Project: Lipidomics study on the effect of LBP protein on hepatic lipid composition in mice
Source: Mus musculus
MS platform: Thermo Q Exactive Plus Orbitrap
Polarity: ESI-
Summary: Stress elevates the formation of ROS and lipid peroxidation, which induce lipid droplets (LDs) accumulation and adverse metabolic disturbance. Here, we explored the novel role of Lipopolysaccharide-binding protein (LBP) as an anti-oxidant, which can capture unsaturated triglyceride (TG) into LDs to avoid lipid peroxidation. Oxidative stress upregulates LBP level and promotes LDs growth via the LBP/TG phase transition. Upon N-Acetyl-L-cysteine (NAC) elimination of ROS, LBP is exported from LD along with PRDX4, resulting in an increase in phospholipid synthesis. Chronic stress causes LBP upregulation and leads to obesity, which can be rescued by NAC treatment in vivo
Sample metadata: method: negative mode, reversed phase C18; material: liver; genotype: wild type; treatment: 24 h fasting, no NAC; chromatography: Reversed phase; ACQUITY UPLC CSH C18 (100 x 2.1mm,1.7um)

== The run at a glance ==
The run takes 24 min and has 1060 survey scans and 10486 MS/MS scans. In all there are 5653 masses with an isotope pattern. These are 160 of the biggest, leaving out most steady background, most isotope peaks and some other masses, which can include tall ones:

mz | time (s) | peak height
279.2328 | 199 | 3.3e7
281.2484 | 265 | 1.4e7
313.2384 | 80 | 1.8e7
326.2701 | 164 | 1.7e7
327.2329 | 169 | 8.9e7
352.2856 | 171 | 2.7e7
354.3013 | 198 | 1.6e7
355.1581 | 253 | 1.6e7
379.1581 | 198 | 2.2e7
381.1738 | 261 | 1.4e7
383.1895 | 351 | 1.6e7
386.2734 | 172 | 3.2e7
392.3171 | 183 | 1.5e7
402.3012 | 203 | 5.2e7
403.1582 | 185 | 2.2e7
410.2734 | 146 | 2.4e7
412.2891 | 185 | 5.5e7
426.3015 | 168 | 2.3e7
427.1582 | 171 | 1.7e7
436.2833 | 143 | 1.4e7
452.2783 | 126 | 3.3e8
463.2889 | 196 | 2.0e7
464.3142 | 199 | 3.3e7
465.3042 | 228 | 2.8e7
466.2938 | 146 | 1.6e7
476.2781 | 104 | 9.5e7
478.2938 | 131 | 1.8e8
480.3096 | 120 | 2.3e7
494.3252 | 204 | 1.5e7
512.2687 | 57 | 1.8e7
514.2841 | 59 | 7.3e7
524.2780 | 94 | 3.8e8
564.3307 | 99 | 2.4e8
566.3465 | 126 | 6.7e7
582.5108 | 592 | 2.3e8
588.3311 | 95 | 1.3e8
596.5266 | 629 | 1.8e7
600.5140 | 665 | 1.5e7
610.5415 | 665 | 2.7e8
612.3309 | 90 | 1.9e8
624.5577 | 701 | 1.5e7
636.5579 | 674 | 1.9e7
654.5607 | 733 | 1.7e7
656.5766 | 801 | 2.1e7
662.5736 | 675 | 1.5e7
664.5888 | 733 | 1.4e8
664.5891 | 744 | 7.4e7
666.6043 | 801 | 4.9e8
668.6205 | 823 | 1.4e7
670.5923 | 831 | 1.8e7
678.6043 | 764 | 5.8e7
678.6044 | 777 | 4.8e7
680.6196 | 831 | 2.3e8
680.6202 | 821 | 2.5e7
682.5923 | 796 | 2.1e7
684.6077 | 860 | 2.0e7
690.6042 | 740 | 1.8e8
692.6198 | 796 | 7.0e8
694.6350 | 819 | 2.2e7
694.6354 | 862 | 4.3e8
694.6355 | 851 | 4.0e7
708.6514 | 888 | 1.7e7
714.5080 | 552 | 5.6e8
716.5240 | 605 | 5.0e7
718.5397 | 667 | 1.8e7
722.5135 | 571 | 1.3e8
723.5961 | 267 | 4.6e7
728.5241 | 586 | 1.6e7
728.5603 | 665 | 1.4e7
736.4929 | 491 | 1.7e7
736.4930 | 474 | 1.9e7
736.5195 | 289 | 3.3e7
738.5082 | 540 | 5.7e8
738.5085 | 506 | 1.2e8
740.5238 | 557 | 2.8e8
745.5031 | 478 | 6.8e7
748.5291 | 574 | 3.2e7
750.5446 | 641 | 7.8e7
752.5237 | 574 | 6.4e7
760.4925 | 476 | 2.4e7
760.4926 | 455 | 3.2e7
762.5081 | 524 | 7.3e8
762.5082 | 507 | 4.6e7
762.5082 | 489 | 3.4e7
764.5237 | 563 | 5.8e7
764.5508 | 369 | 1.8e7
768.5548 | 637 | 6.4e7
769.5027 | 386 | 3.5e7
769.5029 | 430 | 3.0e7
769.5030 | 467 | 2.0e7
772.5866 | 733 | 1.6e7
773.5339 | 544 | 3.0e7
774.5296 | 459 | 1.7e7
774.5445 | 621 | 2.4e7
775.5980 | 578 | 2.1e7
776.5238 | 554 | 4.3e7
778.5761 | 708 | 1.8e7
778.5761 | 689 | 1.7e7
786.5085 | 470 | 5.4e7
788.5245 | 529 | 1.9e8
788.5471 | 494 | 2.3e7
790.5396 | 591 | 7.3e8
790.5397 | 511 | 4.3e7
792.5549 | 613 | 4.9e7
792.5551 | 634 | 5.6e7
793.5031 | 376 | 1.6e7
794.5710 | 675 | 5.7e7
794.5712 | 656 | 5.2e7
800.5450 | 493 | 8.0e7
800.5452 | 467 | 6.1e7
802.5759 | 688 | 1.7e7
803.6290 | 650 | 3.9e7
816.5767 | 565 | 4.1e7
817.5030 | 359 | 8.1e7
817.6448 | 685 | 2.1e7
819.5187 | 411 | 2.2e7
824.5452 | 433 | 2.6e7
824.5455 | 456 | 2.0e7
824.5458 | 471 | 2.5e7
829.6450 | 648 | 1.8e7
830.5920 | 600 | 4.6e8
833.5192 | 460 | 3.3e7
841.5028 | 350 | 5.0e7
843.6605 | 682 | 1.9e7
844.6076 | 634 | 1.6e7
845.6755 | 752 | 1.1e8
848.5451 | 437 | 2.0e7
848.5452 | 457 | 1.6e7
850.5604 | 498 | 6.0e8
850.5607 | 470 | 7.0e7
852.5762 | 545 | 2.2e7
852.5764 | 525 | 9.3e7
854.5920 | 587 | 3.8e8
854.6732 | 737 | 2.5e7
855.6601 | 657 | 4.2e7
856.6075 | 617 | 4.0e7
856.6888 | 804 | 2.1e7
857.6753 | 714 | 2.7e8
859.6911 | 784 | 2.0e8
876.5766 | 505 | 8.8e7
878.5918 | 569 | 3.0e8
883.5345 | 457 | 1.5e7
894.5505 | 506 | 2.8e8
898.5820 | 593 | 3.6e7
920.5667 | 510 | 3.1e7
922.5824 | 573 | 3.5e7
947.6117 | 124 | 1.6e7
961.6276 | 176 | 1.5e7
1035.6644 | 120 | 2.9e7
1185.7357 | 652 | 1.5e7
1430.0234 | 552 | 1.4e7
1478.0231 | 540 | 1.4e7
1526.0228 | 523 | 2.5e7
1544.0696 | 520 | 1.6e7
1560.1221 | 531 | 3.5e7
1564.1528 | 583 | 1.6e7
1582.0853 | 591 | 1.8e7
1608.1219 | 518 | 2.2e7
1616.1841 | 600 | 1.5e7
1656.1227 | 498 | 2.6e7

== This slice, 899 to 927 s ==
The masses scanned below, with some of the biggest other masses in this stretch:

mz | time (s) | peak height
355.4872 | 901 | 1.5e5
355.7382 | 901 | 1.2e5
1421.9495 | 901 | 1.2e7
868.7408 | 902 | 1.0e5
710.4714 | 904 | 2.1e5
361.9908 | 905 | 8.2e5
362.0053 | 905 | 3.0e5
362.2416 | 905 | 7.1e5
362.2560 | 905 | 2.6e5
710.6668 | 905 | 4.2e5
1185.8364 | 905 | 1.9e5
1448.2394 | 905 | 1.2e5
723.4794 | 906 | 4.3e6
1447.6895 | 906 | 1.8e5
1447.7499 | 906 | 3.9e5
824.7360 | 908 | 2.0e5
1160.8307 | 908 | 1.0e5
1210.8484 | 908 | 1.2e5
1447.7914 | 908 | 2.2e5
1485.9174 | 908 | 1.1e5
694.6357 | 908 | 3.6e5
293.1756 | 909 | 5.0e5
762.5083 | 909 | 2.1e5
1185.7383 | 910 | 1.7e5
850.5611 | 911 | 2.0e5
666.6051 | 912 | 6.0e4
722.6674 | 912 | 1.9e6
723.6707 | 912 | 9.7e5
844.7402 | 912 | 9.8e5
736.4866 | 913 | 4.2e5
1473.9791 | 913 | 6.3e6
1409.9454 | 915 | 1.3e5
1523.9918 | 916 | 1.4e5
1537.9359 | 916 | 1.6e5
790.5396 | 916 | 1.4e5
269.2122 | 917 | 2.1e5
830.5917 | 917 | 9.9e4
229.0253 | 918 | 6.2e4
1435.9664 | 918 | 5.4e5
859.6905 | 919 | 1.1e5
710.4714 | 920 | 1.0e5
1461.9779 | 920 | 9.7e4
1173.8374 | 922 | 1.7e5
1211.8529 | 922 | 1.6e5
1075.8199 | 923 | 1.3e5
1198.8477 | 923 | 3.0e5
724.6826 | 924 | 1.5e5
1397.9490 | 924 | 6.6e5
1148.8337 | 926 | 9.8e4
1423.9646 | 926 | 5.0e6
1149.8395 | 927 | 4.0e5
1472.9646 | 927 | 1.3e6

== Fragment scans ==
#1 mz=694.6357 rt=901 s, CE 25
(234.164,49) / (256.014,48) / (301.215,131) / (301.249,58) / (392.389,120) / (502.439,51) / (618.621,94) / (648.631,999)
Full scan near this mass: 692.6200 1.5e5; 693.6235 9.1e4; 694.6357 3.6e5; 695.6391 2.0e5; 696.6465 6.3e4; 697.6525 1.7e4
Assigned ions: 648.631 C42H82NO3-, 392.389 C26H50NO-. Ion formula C43H84NO5-; adduct and structure open. Class: Sphingolipids.

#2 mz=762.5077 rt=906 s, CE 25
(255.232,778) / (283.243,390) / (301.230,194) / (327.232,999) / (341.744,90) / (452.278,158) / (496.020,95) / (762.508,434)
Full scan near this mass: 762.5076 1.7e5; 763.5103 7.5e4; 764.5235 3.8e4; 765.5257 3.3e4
Peaks explained: 327.232 C22H31O2-, 283.243 C21H31-, 255.232 C16H31O2-. C43H73NO8P-; most likely C43H74NO8P as [M-H]-. No structure assigned. Class: Glycerophospholipids.

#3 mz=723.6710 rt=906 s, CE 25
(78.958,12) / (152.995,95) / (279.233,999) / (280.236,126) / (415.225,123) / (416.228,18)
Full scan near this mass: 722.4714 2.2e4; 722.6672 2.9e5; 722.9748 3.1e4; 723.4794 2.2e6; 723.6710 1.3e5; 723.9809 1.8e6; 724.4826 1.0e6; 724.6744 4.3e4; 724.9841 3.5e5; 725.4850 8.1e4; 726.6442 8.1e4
Likely the lipid Cer 44:1;O2 (C44H87NO3, [M+HCOO]-). What was isolated is the M+1 isotope of that ion. The spectrum may be mixed.

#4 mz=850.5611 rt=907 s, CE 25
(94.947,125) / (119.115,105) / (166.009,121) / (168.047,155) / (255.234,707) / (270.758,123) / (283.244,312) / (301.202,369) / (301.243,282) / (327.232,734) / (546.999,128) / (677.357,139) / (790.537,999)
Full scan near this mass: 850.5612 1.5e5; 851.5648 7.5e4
phosphatidylcholine; PC 16:0_22:6; C46H80NO8P; [M+HCOO]-.

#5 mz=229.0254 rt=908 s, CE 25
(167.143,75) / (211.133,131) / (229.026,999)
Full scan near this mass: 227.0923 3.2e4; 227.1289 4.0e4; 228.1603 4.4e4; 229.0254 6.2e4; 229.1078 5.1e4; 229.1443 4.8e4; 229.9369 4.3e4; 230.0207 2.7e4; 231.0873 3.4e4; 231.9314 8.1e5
Reads as inorganic or metal-containing ion. A better scan would help confirm this. The spectrum may be mixed.

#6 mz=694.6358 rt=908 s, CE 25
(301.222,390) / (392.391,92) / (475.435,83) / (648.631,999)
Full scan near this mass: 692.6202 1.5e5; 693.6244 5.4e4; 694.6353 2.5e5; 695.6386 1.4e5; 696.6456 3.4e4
Ion formula C43H84NO5-; adduct and structure open. Class: Sphingolipids.

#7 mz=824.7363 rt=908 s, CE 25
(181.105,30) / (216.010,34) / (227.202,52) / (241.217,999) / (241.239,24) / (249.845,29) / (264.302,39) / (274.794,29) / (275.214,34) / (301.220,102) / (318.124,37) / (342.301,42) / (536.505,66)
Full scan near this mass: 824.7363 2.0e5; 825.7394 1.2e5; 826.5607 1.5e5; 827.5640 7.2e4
Formula: undetermined. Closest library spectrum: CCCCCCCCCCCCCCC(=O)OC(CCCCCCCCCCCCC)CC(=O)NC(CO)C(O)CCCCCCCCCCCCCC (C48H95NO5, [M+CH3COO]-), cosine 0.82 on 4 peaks; too weak to name it.

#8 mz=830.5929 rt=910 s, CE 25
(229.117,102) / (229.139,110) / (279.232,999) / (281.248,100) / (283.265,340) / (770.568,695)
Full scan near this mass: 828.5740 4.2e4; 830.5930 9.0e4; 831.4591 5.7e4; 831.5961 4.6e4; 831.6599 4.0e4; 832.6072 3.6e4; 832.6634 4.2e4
[M+HCOO]- of PC 18:0_18:2, C44H84NO8P (rule-based lipid annotation).

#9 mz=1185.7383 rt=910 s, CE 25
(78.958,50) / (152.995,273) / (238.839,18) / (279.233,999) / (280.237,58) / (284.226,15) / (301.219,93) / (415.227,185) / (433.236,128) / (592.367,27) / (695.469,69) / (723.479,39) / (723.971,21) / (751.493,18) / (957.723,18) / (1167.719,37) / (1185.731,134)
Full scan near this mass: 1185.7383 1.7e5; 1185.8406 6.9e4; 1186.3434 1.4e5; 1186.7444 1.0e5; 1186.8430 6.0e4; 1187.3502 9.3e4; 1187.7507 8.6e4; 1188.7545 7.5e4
Assigned ions: 433.236 C21H38O7P-, 415.227 C28H31O3-, 279.233 C18H31O2-, 152.995 C3H6O5P-, 78.958 O3P-. C63H111O16P2-; most likely C63H112O16P2 as [M-H]-. No structure assigned.

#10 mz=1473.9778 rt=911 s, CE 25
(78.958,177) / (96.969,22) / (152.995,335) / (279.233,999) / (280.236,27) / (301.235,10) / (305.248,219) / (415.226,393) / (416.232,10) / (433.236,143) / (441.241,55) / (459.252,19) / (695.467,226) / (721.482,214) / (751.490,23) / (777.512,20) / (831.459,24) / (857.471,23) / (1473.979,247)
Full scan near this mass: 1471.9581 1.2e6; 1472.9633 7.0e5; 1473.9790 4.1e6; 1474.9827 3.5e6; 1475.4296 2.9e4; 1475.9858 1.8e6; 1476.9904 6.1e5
Best ion formula, uncertain: C83H141O17P2-. What was isolated is the M+2 isotope of that ion.

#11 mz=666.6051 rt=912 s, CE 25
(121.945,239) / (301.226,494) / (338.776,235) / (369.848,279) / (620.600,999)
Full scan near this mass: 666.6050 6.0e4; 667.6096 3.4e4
Ion formula C41H80NO5-; adduct and structure open. Class: Sphingolipids.

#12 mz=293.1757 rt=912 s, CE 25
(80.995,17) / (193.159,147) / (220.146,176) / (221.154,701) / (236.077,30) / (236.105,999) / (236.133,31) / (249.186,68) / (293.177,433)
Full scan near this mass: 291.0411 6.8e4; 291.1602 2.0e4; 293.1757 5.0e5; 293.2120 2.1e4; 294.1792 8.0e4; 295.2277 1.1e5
Ion formula C17H25O4-; adduct and structure open.

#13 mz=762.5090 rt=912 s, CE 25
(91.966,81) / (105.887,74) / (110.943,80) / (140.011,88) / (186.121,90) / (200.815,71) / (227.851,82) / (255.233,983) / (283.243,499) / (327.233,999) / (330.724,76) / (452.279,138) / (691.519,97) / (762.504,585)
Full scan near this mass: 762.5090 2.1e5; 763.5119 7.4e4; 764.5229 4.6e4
Peaks explained: 327.233 C22H31O2-, 283.243 C21H31-, 255.233 C16H31O2-. The fragments point to phosphatidylethanolamine: PE 16:0_22:6, C43H74NO8P, [M-H]-.

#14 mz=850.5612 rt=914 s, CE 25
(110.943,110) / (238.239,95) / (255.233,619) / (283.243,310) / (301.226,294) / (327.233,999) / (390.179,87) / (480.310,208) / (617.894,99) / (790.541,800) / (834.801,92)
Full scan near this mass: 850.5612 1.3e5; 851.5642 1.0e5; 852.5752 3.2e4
Level 3: PC 16:0_22:6 | C46H80NO8P | [M+HCOO]-.

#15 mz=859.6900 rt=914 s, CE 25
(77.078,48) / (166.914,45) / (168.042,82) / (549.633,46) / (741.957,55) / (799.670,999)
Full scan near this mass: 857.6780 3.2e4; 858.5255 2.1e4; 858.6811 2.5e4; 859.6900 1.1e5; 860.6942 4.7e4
sphingomyelin; SM 42:1;O2; C47H95N2O6P; [M+HCOO]-.

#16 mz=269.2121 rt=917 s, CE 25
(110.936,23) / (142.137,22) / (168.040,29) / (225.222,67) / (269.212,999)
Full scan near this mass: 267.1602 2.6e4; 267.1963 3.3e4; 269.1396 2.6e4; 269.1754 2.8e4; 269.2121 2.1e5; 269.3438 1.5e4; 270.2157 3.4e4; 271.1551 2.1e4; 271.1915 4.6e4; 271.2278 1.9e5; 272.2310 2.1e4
Ion formula C16H29O3-; adduct and structure open.

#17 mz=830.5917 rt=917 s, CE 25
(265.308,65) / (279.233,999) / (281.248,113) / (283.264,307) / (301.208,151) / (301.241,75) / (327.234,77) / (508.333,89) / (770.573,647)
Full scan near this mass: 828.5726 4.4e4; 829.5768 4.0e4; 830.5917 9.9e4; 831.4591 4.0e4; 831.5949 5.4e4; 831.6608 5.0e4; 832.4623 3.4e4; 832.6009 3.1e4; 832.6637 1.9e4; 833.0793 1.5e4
Assigned ions: 283.264 C18H35O2-, 281.248 C18H33O2-, 279.233 C18H31O2-. phosphatidylcholine; PC 36:2; C44H84NO8P; [M+HCOO]-.

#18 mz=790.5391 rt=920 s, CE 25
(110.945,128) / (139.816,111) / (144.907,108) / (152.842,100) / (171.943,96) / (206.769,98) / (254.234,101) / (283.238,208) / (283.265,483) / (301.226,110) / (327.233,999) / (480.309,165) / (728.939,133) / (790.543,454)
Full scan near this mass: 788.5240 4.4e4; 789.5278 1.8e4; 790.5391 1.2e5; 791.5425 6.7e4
Assigned product ions: 480.309 C23H47NO7P-, 327.233 C22H31O2-. C45H77NO8P-; most likely C45H78NO8P as [M-H]-. No structure assigned. Class: Glycerophospholipids.

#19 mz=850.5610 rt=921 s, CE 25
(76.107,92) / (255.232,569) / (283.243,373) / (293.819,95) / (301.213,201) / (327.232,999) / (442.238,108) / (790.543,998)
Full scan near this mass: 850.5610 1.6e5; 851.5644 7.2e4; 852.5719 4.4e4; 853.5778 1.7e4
Fragments are those of a phosphatidylcholine. Mass fits PC 16:0_22:6, C46H80NO8P, as [M+HCOO]-.

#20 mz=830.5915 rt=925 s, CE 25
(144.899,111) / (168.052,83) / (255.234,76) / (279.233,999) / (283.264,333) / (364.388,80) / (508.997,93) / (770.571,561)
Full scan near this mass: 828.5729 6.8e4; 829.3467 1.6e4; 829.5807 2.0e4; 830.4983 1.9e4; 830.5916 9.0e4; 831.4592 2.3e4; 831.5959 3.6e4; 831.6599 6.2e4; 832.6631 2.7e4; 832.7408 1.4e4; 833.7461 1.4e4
Level 3: PC 18:0_18:2 | C44H84NO8P | [M+HCOO]-.

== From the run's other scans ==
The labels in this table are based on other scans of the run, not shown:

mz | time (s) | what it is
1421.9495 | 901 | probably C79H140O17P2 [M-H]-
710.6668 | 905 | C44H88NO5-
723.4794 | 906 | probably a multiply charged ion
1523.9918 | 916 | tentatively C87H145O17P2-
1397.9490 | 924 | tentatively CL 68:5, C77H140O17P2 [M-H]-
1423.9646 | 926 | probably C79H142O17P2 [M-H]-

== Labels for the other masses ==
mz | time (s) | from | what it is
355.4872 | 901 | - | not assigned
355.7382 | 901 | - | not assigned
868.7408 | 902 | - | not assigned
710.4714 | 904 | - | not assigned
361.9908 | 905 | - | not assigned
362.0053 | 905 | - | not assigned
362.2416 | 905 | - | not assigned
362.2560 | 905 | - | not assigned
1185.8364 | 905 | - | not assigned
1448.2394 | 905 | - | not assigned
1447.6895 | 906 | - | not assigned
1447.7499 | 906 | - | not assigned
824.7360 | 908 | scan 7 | not assigned
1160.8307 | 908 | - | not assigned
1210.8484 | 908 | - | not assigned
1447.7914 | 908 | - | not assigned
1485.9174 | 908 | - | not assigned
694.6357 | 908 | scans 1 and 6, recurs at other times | C43H84NO5- (perhaps background, or a peak's tail)
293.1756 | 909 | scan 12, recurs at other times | C17H25O4- (perhaps background, or a peak's tail)
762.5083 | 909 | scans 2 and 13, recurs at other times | PE 16:0_22:6, C43H74NO8P [M-H]- (perhaps background, or a peak's tail)
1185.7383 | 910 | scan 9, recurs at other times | probably C63H112O16P2 [M-H]- (perhaps background, or a peak's tail)
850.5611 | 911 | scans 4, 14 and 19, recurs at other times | PC 16:0_22:6, C46H80NO8P [M+HCOO]- (perhaps background, or a peak's tail)
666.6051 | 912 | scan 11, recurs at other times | C41H80NO5- (perhaps background, or a peak's tail)
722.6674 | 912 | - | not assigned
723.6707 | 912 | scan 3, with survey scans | probably an isotope peak of 722.6674
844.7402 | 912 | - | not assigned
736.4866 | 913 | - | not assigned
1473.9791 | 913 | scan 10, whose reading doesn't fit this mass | not assigned
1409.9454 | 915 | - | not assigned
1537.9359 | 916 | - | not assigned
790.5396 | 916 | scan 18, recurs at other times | probably C45H78NO8P [M-H]- (perhaps background, or a peak's tail)
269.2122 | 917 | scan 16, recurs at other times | C16H29O3- (perhaps background, or a peak's tail)
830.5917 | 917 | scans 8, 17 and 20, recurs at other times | PC 18:0_18:2, C44H84NO8P [M+HCOO]- (perhaps background, or a peak's tail)
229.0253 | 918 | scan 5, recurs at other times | probably an inorganic or metal-containing ion (perhaps background, or a peak's tail)
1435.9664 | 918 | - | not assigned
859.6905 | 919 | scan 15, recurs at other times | SM 42:1;O2, C47H95N2O6P [M+HCOO]- (perhaps background, or a peak's tail)
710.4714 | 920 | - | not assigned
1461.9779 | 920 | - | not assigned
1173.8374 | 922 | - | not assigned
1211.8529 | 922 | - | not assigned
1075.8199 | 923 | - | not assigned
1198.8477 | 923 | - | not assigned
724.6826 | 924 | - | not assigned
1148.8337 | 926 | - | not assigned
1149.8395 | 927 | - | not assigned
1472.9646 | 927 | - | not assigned